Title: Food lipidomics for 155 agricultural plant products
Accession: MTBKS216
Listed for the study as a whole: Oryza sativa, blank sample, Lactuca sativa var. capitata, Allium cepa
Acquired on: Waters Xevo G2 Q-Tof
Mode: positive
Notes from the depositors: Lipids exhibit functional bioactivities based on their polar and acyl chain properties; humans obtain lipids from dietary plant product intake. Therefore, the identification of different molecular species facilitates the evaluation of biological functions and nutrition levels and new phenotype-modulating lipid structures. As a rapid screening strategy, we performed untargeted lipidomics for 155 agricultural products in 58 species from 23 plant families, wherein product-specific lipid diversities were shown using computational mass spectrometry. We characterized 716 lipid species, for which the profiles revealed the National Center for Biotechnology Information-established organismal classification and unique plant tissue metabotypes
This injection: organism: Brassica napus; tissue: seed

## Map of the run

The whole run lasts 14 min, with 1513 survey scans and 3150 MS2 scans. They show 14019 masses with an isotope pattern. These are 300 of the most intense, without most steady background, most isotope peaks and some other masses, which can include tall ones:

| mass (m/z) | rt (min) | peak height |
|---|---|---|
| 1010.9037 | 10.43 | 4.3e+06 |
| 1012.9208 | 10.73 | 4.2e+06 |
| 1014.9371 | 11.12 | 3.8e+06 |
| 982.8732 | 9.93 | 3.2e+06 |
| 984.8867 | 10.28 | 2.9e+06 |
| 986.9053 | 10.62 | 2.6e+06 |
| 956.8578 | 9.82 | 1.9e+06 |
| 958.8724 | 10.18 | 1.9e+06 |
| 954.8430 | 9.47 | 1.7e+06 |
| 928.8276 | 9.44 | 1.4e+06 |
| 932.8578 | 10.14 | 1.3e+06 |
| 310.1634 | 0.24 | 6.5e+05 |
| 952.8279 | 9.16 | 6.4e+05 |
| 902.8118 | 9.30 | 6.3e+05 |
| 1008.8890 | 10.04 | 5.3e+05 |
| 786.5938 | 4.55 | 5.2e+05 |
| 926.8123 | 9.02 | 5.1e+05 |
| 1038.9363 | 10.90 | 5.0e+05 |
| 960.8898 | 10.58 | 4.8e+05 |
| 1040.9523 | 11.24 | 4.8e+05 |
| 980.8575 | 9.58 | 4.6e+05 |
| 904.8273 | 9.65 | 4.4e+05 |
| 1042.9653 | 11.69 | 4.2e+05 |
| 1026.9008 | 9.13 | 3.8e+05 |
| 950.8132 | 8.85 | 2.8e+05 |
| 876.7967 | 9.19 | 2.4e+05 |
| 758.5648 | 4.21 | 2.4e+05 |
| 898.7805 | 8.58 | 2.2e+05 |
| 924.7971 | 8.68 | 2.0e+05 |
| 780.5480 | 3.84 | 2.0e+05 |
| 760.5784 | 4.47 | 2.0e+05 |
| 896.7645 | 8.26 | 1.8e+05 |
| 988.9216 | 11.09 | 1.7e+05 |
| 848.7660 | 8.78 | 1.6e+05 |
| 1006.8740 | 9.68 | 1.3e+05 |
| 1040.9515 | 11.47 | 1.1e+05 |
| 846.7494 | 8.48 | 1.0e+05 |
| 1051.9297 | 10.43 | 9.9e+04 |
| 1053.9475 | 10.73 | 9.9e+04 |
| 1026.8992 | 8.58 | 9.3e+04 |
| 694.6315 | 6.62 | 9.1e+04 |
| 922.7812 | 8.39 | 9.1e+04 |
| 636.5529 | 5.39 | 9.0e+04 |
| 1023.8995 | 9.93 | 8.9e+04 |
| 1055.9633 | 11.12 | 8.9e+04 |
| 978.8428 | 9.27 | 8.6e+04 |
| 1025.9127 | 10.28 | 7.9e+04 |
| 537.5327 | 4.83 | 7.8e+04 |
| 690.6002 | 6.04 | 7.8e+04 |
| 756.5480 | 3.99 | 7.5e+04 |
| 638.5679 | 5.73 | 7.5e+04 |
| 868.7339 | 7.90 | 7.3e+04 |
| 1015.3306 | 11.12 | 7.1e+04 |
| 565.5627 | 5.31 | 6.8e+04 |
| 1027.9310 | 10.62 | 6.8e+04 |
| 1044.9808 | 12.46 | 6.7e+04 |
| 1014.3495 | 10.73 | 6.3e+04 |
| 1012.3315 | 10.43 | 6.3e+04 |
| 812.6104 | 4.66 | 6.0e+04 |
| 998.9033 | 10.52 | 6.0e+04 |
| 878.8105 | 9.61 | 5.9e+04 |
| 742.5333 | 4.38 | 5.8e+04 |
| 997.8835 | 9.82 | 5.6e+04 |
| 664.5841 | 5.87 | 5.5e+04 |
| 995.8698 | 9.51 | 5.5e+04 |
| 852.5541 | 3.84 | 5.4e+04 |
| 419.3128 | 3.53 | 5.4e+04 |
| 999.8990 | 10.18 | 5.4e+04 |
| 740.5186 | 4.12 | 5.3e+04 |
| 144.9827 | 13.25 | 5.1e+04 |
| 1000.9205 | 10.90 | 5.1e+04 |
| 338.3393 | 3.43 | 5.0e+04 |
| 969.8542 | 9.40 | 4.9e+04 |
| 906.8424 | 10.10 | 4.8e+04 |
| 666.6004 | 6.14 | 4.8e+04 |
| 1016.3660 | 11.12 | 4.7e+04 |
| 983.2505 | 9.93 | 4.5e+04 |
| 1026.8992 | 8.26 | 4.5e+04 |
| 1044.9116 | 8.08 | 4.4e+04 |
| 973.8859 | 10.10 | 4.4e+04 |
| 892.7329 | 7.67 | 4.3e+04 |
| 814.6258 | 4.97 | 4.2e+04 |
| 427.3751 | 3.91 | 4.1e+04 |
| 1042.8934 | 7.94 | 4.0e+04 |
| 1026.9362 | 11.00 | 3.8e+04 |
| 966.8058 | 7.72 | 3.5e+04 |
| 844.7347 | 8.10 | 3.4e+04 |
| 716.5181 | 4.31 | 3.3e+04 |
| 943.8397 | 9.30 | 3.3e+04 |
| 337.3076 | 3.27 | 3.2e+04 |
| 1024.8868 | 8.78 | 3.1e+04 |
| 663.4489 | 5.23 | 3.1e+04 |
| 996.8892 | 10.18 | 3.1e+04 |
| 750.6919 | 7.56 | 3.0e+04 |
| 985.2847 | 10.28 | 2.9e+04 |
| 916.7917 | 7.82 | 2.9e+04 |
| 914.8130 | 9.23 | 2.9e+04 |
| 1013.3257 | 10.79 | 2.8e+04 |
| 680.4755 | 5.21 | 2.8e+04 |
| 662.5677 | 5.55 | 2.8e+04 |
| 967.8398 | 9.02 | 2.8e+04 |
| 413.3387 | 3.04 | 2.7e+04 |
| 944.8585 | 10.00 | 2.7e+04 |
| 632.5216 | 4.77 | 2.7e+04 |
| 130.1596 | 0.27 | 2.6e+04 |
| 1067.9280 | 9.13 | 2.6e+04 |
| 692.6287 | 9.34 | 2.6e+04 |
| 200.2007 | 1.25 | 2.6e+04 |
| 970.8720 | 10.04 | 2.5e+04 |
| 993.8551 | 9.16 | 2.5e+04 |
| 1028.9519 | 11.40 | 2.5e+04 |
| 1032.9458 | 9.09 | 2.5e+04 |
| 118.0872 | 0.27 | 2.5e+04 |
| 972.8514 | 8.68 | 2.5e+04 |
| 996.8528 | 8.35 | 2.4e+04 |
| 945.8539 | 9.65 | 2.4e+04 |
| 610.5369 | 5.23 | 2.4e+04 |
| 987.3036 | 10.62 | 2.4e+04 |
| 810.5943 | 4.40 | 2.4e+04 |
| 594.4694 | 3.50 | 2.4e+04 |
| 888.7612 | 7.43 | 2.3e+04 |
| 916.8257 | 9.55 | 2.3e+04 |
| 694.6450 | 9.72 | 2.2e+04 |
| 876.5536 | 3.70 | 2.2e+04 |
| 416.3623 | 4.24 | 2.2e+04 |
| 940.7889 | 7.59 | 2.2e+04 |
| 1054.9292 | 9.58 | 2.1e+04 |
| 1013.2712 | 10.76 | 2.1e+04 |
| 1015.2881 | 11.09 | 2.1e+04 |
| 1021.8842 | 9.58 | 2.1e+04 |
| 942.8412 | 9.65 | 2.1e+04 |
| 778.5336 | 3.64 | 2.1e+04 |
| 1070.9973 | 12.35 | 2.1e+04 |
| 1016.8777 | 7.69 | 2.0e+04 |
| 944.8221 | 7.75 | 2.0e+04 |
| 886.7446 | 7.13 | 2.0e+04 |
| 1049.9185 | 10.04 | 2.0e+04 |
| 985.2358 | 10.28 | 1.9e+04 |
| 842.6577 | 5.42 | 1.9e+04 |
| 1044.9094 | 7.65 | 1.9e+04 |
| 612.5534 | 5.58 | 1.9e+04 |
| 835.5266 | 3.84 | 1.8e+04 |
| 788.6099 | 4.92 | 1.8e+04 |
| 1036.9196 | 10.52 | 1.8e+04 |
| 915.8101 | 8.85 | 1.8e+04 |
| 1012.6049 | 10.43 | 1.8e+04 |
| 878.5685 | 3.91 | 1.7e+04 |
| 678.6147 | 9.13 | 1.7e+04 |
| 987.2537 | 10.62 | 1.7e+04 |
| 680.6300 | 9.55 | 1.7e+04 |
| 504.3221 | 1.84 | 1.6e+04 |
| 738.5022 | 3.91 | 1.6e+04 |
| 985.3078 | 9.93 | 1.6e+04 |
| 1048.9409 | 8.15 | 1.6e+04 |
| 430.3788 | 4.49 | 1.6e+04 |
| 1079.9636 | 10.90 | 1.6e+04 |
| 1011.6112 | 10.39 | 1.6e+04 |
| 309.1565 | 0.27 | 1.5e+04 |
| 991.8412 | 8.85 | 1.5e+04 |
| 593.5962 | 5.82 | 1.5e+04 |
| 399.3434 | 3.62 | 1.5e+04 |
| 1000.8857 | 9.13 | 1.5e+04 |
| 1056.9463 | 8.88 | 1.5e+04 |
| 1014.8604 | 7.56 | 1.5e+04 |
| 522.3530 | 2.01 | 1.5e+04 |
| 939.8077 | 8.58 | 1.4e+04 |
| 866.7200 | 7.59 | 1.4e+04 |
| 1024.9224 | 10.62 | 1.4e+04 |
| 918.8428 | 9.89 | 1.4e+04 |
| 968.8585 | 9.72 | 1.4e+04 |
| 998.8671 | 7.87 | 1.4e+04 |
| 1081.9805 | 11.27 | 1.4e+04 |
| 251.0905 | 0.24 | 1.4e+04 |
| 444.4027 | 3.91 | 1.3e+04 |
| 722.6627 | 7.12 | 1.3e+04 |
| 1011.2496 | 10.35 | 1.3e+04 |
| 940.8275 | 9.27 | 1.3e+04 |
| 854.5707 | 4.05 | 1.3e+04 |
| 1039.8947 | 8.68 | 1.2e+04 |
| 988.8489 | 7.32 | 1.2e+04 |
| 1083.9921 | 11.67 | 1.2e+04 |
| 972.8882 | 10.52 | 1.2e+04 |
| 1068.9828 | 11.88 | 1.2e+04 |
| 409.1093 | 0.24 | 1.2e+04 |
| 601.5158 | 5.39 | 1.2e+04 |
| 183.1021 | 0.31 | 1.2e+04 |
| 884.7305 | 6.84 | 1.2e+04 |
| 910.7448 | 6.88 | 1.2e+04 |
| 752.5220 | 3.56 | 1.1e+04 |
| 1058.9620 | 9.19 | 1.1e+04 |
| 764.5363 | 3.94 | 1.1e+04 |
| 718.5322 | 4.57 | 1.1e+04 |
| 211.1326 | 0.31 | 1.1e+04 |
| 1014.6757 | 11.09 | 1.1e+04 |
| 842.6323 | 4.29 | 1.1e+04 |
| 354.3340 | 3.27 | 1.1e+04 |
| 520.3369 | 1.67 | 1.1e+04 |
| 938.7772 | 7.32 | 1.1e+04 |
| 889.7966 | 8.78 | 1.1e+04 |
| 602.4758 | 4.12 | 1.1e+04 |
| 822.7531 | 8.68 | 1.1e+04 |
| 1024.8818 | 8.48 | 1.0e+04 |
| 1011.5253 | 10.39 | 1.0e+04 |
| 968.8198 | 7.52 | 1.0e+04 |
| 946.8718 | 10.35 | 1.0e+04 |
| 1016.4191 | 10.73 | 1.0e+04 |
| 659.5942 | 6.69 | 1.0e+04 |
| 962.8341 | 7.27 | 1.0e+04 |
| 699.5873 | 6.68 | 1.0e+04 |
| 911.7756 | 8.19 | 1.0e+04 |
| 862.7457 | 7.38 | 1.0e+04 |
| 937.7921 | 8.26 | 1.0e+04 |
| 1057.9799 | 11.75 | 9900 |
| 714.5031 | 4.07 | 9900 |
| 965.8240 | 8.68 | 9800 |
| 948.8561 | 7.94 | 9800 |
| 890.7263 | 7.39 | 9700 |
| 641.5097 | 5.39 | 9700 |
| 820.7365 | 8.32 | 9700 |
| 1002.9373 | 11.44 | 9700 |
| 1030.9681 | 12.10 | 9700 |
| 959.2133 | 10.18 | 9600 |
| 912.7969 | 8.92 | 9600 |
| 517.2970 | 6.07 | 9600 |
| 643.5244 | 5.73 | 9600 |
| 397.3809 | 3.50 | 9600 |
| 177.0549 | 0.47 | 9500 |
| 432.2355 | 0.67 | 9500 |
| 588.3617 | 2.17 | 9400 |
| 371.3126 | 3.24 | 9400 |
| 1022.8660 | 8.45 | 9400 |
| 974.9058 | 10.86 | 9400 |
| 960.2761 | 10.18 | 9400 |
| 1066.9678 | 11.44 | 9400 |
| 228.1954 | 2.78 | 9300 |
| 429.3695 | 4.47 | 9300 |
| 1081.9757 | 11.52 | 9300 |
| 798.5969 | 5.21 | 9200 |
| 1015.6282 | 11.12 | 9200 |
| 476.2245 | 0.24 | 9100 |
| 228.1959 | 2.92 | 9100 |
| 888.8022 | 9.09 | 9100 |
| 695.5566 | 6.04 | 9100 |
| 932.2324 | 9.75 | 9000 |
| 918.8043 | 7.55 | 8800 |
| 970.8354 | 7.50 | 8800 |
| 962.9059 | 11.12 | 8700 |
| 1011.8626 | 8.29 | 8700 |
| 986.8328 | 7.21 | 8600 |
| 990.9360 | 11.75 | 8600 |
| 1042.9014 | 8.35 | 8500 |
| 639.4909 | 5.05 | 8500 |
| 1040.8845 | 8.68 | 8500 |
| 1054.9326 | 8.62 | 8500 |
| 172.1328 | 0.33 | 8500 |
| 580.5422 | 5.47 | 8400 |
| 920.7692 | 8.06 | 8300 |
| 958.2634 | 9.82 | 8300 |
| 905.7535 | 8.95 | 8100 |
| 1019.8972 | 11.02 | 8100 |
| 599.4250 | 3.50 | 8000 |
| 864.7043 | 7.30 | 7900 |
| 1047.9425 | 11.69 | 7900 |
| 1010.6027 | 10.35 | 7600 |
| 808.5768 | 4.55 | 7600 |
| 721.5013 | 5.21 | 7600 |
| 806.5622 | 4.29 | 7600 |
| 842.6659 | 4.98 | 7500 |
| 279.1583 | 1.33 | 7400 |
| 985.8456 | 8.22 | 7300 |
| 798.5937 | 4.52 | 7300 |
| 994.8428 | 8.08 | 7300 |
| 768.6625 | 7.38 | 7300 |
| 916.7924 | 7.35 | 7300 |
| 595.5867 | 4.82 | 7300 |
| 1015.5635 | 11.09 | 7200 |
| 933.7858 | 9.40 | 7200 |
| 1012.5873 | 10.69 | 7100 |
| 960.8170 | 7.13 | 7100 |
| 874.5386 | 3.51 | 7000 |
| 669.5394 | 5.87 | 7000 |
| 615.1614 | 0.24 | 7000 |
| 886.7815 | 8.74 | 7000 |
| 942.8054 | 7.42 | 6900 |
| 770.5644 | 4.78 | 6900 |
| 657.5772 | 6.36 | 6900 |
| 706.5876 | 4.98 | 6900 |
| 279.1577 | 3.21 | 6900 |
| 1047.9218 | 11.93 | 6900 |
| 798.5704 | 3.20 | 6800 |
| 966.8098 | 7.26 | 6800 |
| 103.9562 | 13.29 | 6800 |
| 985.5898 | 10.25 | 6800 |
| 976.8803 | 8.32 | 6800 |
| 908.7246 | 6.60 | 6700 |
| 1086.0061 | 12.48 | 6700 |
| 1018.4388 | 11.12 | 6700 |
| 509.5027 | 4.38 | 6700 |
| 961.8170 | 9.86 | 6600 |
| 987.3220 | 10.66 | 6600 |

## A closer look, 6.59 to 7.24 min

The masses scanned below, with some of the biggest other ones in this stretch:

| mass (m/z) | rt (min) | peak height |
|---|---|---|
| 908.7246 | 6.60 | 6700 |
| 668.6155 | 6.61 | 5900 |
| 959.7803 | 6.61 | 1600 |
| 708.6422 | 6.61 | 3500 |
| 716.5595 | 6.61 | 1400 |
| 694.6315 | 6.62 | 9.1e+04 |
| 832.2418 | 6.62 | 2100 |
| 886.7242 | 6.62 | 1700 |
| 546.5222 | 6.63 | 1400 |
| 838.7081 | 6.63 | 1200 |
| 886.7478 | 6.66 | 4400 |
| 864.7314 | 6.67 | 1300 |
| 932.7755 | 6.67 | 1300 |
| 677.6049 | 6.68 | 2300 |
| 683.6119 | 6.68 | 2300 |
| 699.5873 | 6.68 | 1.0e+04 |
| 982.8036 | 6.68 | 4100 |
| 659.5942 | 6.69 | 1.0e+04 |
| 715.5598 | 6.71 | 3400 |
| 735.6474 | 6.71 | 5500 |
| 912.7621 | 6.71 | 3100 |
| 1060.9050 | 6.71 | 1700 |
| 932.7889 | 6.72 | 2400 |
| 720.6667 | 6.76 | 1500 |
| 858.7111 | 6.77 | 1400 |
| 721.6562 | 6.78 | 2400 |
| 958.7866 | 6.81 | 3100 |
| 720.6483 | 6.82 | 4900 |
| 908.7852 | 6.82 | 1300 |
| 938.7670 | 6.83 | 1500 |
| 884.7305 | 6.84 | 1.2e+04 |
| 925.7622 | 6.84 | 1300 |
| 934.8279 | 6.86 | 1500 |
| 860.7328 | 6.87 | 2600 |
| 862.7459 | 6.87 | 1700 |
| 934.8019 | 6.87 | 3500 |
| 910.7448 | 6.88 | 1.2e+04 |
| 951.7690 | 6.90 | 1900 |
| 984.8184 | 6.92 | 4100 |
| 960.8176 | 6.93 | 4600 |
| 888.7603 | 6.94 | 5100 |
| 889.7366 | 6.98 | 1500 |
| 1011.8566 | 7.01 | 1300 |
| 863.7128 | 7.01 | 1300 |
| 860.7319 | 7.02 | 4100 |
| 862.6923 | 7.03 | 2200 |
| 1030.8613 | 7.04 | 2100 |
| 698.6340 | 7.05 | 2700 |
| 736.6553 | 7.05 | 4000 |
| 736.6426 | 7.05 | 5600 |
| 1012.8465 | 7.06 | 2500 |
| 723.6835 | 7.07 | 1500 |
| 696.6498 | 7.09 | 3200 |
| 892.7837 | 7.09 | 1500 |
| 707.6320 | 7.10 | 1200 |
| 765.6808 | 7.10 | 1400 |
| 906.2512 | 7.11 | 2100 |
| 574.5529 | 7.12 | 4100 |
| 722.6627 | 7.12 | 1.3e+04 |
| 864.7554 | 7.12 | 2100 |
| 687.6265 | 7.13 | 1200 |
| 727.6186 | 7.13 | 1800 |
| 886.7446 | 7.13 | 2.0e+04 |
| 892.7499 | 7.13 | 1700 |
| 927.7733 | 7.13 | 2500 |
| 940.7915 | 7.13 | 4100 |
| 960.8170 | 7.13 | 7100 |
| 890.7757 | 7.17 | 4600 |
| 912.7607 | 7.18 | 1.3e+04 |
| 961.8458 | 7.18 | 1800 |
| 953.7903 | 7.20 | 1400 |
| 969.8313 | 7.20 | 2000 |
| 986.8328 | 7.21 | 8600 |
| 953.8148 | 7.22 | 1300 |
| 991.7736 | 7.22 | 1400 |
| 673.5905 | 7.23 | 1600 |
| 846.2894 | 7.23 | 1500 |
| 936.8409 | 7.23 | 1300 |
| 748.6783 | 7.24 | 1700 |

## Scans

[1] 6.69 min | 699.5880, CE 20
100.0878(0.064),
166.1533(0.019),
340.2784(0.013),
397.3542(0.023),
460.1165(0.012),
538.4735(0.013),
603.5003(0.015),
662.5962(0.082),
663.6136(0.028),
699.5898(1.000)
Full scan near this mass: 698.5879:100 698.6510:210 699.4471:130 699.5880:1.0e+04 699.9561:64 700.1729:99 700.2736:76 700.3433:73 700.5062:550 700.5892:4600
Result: Ion formula C43H80NaO5+; adduct and structure open. This ion alone may not settle the call.

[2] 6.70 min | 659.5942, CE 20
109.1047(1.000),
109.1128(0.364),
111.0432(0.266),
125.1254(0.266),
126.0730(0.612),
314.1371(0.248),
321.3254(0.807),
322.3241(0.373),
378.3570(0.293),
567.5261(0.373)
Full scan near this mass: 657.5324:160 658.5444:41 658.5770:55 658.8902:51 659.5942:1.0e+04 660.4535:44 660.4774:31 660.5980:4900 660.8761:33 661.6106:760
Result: Tentative composition C43H79O4+. This scan alone may not settle the call.

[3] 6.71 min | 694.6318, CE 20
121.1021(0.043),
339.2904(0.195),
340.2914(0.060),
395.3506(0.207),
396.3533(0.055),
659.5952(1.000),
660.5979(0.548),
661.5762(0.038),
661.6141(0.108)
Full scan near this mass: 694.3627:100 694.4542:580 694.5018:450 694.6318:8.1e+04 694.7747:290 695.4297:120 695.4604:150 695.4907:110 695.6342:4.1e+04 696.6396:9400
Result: Level 3: DG 18:1_22:1 | C43H80O5 | [M+NH4]+.
Assigned peaks:
  659.5952 C43H79O4+
  395.3506 C25H47O3+
  339.2904 C21H39O3+
  121.1021 C9H13+

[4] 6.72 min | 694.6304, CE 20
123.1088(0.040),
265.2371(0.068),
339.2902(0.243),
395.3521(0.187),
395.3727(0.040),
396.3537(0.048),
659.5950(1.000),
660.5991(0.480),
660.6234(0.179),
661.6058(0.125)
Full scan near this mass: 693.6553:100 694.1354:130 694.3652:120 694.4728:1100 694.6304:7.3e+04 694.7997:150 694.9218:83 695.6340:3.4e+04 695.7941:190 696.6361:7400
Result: Lipid: DG 18:1_22:1 (C43H80O5, [M+NH4]+). Double-bond positions are not determined.
Assigned peaks:
  659.5950 C43H79O4+
  395.3521 C25H47O3+
  339.2902 C21H39O3+

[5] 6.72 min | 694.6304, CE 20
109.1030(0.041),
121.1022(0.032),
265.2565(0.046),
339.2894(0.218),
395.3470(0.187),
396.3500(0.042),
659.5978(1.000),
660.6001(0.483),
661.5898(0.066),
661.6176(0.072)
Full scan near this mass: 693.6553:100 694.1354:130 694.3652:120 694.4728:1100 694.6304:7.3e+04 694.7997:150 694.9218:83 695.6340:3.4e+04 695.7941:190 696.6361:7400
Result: Ion C43H84NO5+, likely [M+NH4]+ of C43H80O5; structure open. Class: Glycerolipids. This scan alone may not settle the call.
Assigned peaks:
  659.5978 C43H79O4+
  339.2894 C21H39O3+

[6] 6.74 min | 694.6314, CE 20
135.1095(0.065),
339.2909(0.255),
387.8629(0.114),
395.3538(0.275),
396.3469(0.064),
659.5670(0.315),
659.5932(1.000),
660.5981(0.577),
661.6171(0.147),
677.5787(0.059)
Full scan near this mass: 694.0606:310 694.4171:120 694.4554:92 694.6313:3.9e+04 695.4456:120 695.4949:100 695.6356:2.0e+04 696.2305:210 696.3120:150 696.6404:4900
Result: DG 18:1_22:1, C43H80O5, [M+NH4]+; diacylglycerol by its class-specific fragments.
Assigned peaks:
  396.3469 C24H46NO3+
  395.3538 C25H47O3+
  339.2909 C21H39O3+

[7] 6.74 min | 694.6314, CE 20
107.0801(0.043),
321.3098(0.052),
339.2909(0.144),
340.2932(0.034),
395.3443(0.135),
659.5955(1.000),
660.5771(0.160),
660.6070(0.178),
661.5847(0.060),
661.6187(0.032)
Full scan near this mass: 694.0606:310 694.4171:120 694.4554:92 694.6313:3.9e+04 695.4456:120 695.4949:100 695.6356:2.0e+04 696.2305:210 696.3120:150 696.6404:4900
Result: Tentative composition C43H84NO5+.
Assigned peaks:
  660.6070 C43H80O4+•
  659.5955 C43H79O4+
  339.2909 C21H39O3+

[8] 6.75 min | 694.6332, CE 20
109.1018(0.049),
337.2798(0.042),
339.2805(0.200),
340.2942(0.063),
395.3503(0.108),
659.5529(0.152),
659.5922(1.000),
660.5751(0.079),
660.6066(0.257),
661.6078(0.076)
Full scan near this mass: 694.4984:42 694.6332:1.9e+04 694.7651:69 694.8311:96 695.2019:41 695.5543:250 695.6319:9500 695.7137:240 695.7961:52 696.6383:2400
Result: Ion formula C43H84NO5+; adduct and structure open. This scan alone may not settle the call.

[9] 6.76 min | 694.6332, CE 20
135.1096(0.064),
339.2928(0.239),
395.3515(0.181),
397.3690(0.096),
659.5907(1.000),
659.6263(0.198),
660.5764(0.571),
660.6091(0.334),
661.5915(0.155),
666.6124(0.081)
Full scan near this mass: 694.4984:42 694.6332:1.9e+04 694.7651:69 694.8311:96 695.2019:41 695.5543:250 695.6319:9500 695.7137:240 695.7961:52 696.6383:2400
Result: Ion formula C43H84NO5+; adduct and structure open. This scan alone may not settle the call.

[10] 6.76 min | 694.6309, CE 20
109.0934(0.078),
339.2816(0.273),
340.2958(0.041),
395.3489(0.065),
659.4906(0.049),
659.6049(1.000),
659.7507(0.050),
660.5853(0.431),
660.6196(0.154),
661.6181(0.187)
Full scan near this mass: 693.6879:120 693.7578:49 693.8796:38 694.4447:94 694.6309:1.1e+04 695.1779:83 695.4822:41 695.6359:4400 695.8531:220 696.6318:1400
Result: Ion formula C43H84NO5+; adduct and structure open. Much of the strong signal is not assigned to this ion.

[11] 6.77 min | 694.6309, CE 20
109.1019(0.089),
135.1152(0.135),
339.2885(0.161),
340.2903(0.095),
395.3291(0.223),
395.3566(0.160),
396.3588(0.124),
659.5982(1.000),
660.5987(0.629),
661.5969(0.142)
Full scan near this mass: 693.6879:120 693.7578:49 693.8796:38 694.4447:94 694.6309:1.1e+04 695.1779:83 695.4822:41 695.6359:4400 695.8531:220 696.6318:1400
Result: Ion formula C43H84NO5+; adduct and structure open. This scan alone may not settle the call.

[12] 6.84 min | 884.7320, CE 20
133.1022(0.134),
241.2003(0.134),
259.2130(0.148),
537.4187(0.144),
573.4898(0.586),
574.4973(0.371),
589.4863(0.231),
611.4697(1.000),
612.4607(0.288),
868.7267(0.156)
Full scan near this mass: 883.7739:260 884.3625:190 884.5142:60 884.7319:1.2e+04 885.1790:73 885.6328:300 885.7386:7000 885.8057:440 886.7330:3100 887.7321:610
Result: Tentative composition C55H98NO7+.
Assigned peaks:
  612.4607 C38H62NO5+
  611.4697 C39H63O5+
  574.4973 C37H66O4+•
  573.4898 C37H65O4+
  537.4187 C35H55NO3+•
  133.1022 C10H13+

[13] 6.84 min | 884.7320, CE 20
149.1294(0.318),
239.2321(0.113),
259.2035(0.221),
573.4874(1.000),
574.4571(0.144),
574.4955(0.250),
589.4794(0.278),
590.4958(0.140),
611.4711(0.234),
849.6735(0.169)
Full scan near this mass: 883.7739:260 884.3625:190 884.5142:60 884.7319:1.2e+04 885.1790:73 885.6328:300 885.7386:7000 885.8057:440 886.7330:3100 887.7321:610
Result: Ion C55H98NO7+, likely [M+NH4]+ of C55H94O7; structure open. Class: Glycerolipids. This scan alone may not settle the call.
Assigned peaks:
  574.4955 C37H66O4+•
  574.4571 C36H62O5+•
  573.4874 C37H65O4+

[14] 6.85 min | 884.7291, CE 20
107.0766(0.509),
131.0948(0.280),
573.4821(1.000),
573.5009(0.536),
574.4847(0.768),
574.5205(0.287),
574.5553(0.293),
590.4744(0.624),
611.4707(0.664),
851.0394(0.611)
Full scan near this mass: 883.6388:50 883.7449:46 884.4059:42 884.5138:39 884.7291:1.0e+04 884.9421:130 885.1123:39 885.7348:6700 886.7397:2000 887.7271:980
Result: Ion formula C55H98NO7+; adduct and structure open. This scan alone may not settle the call.

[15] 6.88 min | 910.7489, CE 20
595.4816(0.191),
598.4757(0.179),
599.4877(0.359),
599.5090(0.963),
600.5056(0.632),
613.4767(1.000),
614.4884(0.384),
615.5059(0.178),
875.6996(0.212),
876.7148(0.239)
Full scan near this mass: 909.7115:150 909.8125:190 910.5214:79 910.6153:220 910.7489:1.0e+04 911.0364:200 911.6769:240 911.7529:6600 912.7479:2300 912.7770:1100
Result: Ion formula C57H100NO7+; adduct and structure open. This scan alone may not settle the call.

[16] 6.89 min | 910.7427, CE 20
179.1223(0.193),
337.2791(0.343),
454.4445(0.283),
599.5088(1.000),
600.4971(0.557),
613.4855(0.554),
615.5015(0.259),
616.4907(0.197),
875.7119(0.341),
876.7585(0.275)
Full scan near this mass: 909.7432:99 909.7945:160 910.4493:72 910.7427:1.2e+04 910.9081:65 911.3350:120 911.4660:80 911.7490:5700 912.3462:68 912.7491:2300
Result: Ion formula C57H100NO7+; adduct and structure open. This scan alone may not settle the call.

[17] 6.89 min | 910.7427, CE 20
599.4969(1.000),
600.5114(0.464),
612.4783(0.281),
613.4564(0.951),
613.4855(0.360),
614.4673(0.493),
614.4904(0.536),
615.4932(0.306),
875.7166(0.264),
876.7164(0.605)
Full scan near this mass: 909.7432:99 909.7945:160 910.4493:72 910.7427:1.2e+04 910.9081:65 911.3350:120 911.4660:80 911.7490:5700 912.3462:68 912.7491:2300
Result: Ion formula C57H100NO7+; adduct and structure open. This scan alone may not settle the call.

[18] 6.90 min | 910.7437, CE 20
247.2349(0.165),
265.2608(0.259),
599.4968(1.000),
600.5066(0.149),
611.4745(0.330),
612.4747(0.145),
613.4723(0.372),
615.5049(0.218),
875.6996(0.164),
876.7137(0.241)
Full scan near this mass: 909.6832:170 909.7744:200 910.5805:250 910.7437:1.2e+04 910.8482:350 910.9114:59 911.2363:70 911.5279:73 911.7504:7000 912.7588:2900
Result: Ion formula C57H100NO7+; adduct and structure open. This scan alone may not settle the call.

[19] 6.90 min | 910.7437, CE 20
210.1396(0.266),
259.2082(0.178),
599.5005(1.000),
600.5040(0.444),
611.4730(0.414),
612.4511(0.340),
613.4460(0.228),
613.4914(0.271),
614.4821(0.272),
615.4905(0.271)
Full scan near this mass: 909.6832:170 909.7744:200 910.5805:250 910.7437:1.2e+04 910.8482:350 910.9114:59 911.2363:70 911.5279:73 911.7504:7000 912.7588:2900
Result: Ion formula C57H100NO7+; adduct and structure open. Class: Glycerolipids.
Assigned peaks:
  613.4460 C38H61O6+
  611.4730 C35H65NO7+•
  599.5005 C39H67O4+
  210.1396 C16H18+•

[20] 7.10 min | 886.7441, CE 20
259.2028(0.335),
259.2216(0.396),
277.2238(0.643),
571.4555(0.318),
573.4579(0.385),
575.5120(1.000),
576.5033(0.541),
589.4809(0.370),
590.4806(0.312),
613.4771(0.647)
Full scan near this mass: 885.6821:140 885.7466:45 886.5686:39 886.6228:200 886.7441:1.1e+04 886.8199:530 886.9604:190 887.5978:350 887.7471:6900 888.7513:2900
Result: Ion formula C55H100NO7+; adduct and structure open. Class: Glycerolipids. This scan alone may not settle the call.
Assigned peaks:
  590.4806 C36H64NO5+
  589.4809 C37H65O5+
  571.4555 C33H63O7+

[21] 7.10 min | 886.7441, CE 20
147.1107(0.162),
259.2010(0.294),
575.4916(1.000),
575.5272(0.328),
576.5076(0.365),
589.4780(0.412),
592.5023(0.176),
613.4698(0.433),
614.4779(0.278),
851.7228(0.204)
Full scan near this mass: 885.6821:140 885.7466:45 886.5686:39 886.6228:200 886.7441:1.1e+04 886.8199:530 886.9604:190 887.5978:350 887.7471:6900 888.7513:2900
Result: Ion formula C55H100NO7+; adduct and structure open. This scan alone may not settle the call.

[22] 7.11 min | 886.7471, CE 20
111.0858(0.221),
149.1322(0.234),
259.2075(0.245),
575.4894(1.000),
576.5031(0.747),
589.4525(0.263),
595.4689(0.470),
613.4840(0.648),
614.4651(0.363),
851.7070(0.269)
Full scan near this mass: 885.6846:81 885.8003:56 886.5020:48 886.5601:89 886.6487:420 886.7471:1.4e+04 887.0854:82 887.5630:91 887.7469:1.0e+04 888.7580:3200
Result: Tentative composition C55H100NO7+. This scan alone may not settle the call.

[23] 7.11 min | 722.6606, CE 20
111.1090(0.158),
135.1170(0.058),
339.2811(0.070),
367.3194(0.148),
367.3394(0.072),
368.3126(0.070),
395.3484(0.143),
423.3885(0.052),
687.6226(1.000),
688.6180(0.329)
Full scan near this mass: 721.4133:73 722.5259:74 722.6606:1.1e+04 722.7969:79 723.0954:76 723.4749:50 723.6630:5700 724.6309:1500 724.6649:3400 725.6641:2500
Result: Ion formula C45H88NO5+; adduct and structure open. This scan alone may not settle the call.

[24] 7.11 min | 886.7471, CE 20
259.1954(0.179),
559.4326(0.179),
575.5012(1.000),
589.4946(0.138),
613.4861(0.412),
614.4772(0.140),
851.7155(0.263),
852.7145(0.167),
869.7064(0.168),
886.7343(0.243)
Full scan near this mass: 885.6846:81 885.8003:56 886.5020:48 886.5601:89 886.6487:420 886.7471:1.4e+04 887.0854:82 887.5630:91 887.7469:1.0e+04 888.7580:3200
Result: Ion C55H100NO7+, likely [M+NH4]+ of C55H96O7; structure open. Class: Glycerolipids. This scan alone may not settle the call.
Assigned peaks:
  851.7155 C55H95O6+
  614.4772 C38H64NO5+
  575.5012 C37H67O4+

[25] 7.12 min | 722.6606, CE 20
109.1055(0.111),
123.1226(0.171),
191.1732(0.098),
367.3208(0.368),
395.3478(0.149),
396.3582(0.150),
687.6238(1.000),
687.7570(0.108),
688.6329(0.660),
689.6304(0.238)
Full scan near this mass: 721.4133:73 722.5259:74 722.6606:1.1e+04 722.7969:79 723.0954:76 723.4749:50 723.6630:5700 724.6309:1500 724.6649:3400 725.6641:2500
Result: Ion formula C45H88NO5+; adduct and structure open.

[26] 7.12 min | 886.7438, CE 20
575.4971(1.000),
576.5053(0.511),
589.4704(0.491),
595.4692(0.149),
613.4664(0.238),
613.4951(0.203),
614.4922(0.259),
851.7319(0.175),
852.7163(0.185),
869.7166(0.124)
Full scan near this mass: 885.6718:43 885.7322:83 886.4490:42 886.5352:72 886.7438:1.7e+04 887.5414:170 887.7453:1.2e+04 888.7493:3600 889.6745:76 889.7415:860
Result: Ion formula C55H100NO7+; adduct and structure open. This scan alone may not settle the call.

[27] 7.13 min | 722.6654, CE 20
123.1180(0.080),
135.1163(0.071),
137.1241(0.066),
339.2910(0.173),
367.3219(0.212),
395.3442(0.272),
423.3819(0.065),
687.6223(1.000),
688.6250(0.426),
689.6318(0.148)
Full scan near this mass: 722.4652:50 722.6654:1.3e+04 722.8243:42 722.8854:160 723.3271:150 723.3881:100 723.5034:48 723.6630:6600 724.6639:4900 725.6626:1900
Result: Ion formula C45H88NO5+; adduct and structure open. This scan alone may not settle the call.

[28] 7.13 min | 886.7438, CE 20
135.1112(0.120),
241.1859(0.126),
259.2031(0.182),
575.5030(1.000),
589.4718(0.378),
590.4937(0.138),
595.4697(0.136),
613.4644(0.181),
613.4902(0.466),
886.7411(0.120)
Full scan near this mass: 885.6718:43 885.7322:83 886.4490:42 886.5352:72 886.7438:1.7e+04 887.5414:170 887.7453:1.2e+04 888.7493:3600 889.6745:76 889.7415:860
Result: Ion formula C55H100NO7+; adduct and structure open. Class: Glycerolipids. This scan alone may not settle the call.
Assigned peaks:
  886.7411 C55H100NO7+ precursor
  589.4718 C36H63NO5+•
  575.5030 C37H67O4+

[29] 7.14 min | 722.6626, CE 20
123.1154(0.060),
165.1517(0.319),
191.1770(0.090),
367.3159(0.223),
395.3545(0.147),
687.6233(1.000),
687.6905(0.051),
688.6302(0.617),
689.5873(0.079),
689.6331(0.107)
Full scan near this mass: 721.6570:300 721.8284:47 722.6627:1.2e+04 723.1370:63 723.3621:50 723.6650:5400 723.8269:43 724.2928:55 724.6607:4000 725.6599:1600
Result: Ion formula C45H88NO5+; adduct and structure open. This scan alone may not settle the call.

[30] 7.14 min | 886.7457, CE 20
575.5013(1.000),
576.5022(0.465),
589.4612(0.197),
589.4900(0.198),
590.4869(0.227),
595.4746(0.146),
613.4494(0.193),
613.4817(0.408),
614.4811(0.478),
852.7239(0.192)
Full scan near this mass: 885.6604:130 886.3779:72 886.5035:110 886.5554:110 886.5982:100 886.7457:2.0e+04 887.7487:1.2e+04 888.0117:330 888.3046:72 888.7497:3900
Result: Ion formula C55H100NO7+; adduct and structure open. Class: Glycerolipids.
Assigned peaks:
  852.7239 C55H96O6+•
  614.4811 C38H64NO5+
  613.4817 C39H65O5+
  575.5013 C37H67O4+

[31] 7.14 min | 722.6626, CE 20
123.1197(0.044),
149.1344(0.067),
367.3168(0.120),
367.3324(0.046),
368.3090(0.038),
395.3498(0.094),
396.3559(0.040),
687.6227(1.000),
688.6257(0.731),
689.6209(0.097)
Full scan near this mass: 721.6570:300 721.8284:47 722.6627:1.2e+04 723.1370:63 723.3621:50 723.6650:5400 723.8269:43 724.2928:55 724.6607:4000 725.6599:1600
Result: Ion formula C45H88NO5+; adduct and structure open. This scan alone may not settle the call.

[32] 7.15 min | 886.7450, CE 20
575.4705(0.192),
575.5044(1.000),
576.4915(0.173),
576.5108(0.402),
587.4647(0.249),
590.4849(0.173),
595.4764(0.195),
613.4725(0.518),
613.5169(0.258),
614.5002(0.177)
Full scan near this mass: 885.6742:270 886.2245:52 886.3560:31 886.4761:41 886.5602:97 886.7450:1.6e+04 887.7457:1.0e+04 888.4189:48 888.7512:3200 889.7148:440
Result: Tentative composition C55H100NO7+. This scan alone may not settle the call.
Assigned peaks:
  614.5002 C35H68NO7+
  613.5169 C40H69O4+
  613.4725 C38H63NO5+•
  587.4647 C37H63O5+
  576.5108 C37H68O4+•
  575.5044 C37H67O4+

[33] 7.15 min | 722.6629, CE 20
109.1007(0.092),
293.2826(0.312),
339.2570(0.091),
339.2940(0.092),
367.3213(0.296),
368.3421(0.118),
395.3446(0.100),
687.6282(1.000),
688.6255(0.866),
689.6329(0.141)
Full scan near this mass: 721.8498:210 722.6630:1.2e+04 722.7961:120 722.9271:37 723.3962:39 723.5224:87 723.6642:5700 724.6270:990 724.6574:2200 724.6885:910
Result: Ion formula C45H88NO5+; adduct and structure open. Class: Glycerolipids.
Assigned peaks:
  689.6329 C44H83NO4+•
  688.6255 C44H82NO4+
  687.6282 C45H83O4+
  368.3421 C27H44+•
  367.3213 C23H43O3+
  293.2826 C20H37O+
  109.1007 C8H13+

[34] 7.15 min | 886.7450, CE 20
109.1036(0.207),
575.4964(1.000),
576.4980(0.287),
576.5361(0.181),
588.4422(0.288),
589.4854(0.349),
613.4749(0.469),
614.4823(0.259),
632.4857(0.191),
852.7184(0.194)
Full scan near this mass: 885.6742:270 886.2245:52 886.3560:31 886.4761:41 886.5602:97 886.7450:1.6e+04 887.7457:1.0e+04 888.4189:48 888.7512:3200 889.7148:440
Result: Ion formula C55H100NO7+; adduct and structure open. This scan alone may not settle the call.

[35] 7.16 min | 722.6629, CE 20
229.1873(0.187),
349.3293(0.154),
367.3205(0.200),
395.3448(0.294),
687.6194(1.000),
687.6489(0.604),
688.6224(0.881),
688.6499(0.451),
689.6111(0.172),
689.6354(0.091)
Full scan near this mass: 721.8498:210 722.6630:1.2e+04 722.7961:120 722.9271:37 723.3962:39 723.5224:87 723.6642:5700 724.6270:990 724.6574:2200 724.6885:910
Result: Tentative composition C45H88NO5+.

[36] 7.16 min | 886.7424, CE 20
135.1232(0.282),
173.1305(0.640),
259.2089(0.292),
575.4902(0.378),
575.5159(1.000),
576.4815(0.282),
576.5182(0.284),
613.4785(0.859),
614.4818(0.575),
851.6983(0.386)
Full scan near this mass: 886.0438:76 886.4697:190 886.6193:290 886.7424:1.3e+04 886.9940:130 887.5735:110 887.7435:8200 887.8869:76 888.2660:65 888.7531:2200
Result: Tentative composition C55H100NO7+. This scan alone may not settle the call.

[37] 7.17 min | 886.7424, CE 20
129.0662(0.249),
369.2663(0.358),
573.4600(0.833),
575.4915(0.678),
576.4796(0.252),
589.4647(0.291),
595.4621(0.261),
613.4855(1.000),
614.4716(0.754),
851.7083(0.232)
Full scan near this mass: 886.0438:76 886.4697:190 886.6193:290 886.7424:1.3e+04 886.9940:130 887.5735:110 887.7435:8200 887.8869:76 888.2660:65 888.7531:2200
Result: Tentative composition C55H100NO7+. This scan alone may not settle the call.
Assigned peaks:
  851.7083 C55H95O6+
  613.4855 C39H65O5+
  575.4915 C36H65NO4+•
  369.2663 C24H35NO2+•

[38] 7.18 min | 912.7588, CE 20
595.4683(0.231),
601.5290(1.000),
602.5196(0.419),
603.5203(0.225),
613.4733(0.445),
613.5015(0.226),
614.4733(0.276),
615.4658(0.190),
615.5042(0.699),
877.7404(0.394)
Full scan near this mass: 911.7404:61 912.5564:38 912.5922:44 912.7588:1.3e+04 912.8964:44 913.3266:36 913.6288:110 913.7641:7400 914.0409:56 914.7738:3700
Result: Tentative composition C57H102NO7+.
Assigned peaks:
  613.5015 C36H69O7+
  613.4733 C38H63NO5+•
  603.5203 C35H71O7+

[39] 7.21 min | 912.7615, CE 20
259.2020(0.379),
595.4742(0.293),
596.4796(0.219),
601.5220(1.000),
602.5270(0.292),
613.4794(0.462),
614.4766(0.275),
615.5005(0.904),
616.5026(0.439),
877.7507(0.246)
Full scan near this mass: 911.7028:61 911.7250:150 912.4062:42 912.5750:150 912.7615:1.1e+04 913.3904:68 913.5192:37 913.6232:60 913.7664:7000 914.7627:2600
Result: Tentative composition C57H102NO7+.
Assigned peaks:
  877.7507 C57H99NO5+•
  615.5005 C39H67O5+
  614.4766 C38H64NO5+
  601.5220 C39H69O4+
  596.4796 C39H64O4+•
  595.4742 C39H63O4+

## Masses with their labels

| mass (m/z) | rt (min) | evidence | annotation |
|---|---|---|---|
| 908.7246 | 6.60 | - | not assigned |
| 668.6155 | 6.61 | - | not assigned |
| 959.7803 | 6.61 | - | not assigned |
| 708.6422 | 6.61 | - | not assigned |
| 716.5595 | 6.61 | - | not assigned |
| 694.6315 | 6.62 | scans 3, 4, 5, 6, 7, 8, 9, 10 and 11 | DG 18:1_22:1, C43H80O5 [M+NH4]+ |
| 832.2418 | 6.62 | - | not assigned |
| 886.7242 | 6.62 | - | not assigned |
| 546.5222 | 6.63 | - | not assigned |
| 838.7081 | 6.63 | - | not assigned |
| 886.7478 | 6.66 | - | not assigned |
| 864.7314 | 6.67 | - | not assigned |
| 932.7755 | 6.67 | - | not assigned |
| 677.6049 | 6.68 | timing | probably [M+H]+ of the molecule that gives 699.5873 (C43H80O5) |
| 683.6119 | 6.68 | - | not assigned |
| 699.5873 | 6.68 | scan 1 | probably C43H80NaO5+, which with 677.6049 and 715.5598 fits [M+Na]+ of C43H80O5 |
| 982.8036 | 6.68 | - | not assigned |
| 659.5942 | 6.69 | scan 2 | tentatively C43H79O4+ |
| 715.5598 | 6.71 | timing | probably [M+K]+ of the molecule that gives 699.5873 (C43H80O5) |
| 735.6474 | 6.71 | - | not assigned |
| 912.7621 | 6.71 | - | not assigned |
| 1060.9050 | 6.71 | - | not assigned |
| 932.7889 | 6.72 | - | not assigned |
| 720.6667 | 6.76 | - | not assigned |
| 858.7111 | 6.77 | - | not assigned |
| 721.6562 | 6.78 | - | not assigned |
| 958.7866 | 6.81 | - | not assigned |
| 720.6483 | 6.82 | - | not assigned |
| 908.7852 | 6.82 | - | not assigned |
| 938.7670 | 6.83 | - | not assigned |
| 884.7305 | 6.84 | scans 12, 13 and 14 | probably C55H94O7 [M+NH4]+ |
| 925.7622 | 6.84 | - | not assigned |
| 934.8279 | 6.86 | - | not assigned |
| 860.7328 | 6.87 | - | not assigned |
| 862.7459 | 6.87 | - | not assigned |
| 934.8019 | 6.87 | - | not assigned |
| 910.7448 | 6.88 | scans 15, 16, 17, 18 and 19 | probably C57H100NO7+ |
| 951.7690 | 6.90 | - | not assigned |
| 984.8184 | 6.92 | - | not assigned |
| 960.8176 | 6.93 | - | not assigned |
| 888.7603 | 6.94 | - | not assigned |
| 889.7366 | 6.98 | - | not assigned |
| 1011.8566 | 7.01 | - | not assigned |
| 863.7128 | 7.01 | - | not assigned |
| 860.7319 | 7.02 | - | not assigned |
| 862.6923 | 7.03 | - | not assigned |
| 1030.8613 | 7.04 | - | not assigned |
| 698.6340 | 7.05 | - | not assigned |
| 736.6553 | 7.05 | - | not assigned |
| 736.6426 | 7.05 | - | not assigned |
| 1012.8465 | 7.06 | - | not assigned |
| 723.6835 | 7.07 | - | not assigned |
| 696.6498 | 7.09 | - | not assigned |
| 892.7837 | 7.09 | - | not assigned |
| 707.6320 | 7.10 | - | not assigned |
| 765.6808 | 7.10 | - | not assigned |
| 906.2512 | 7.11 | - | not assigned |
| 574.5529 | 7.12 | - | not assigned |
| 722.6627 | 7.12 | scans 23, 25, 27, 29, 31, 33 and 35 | probably C45H88NO5+, which with 727.6186 and 687.6265 fits [M+NH4]+ of C45H84O5 |
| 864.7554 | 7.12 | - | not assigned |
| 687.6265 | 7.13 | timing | probably [M+H-H2O]+ of the molecule that gives 722.6627 (C45H84O5) |
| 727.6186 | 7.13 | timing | probably [M+Na]+ of the molecule that gives 722.6627 (C45H84O5) |
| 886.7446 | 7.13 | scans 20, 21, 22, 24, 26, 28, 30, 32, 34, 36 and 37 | probably C55H96O7 [M+NH4]+ |
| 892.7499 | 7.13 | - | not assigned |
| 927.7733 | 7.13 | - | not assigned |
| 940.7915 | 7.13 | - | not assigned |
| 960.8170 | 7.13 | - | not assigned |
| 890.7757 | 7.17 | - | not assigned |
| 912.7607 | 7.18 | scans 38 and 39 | tentatively C57H102NO7+ |
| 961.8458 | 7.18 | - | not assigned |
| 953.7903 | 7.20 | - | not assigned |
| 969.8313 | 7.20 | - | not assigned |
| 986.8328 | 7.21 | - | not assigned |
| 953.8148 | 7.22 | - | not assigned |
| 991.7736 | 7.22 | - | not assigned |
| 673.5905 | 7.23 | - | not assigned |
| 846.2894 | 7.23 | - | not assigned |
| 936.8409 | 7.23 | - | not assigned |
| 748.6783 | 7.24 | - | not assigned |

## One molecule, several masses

- At 6.68 min, 3 masses probably come from one molecule, C43H80O5: 699.5873 [M+Na]+, 677.6049 [M+H]+ and 715.5598 [M+K]+.
- At 7.12 min, 3 masses probably come from one molecule, C45H84O5: 722.6627 [M+NH4]+, 727.6186 [M+Na]+ and 687.6265 [M+H-H2O]+.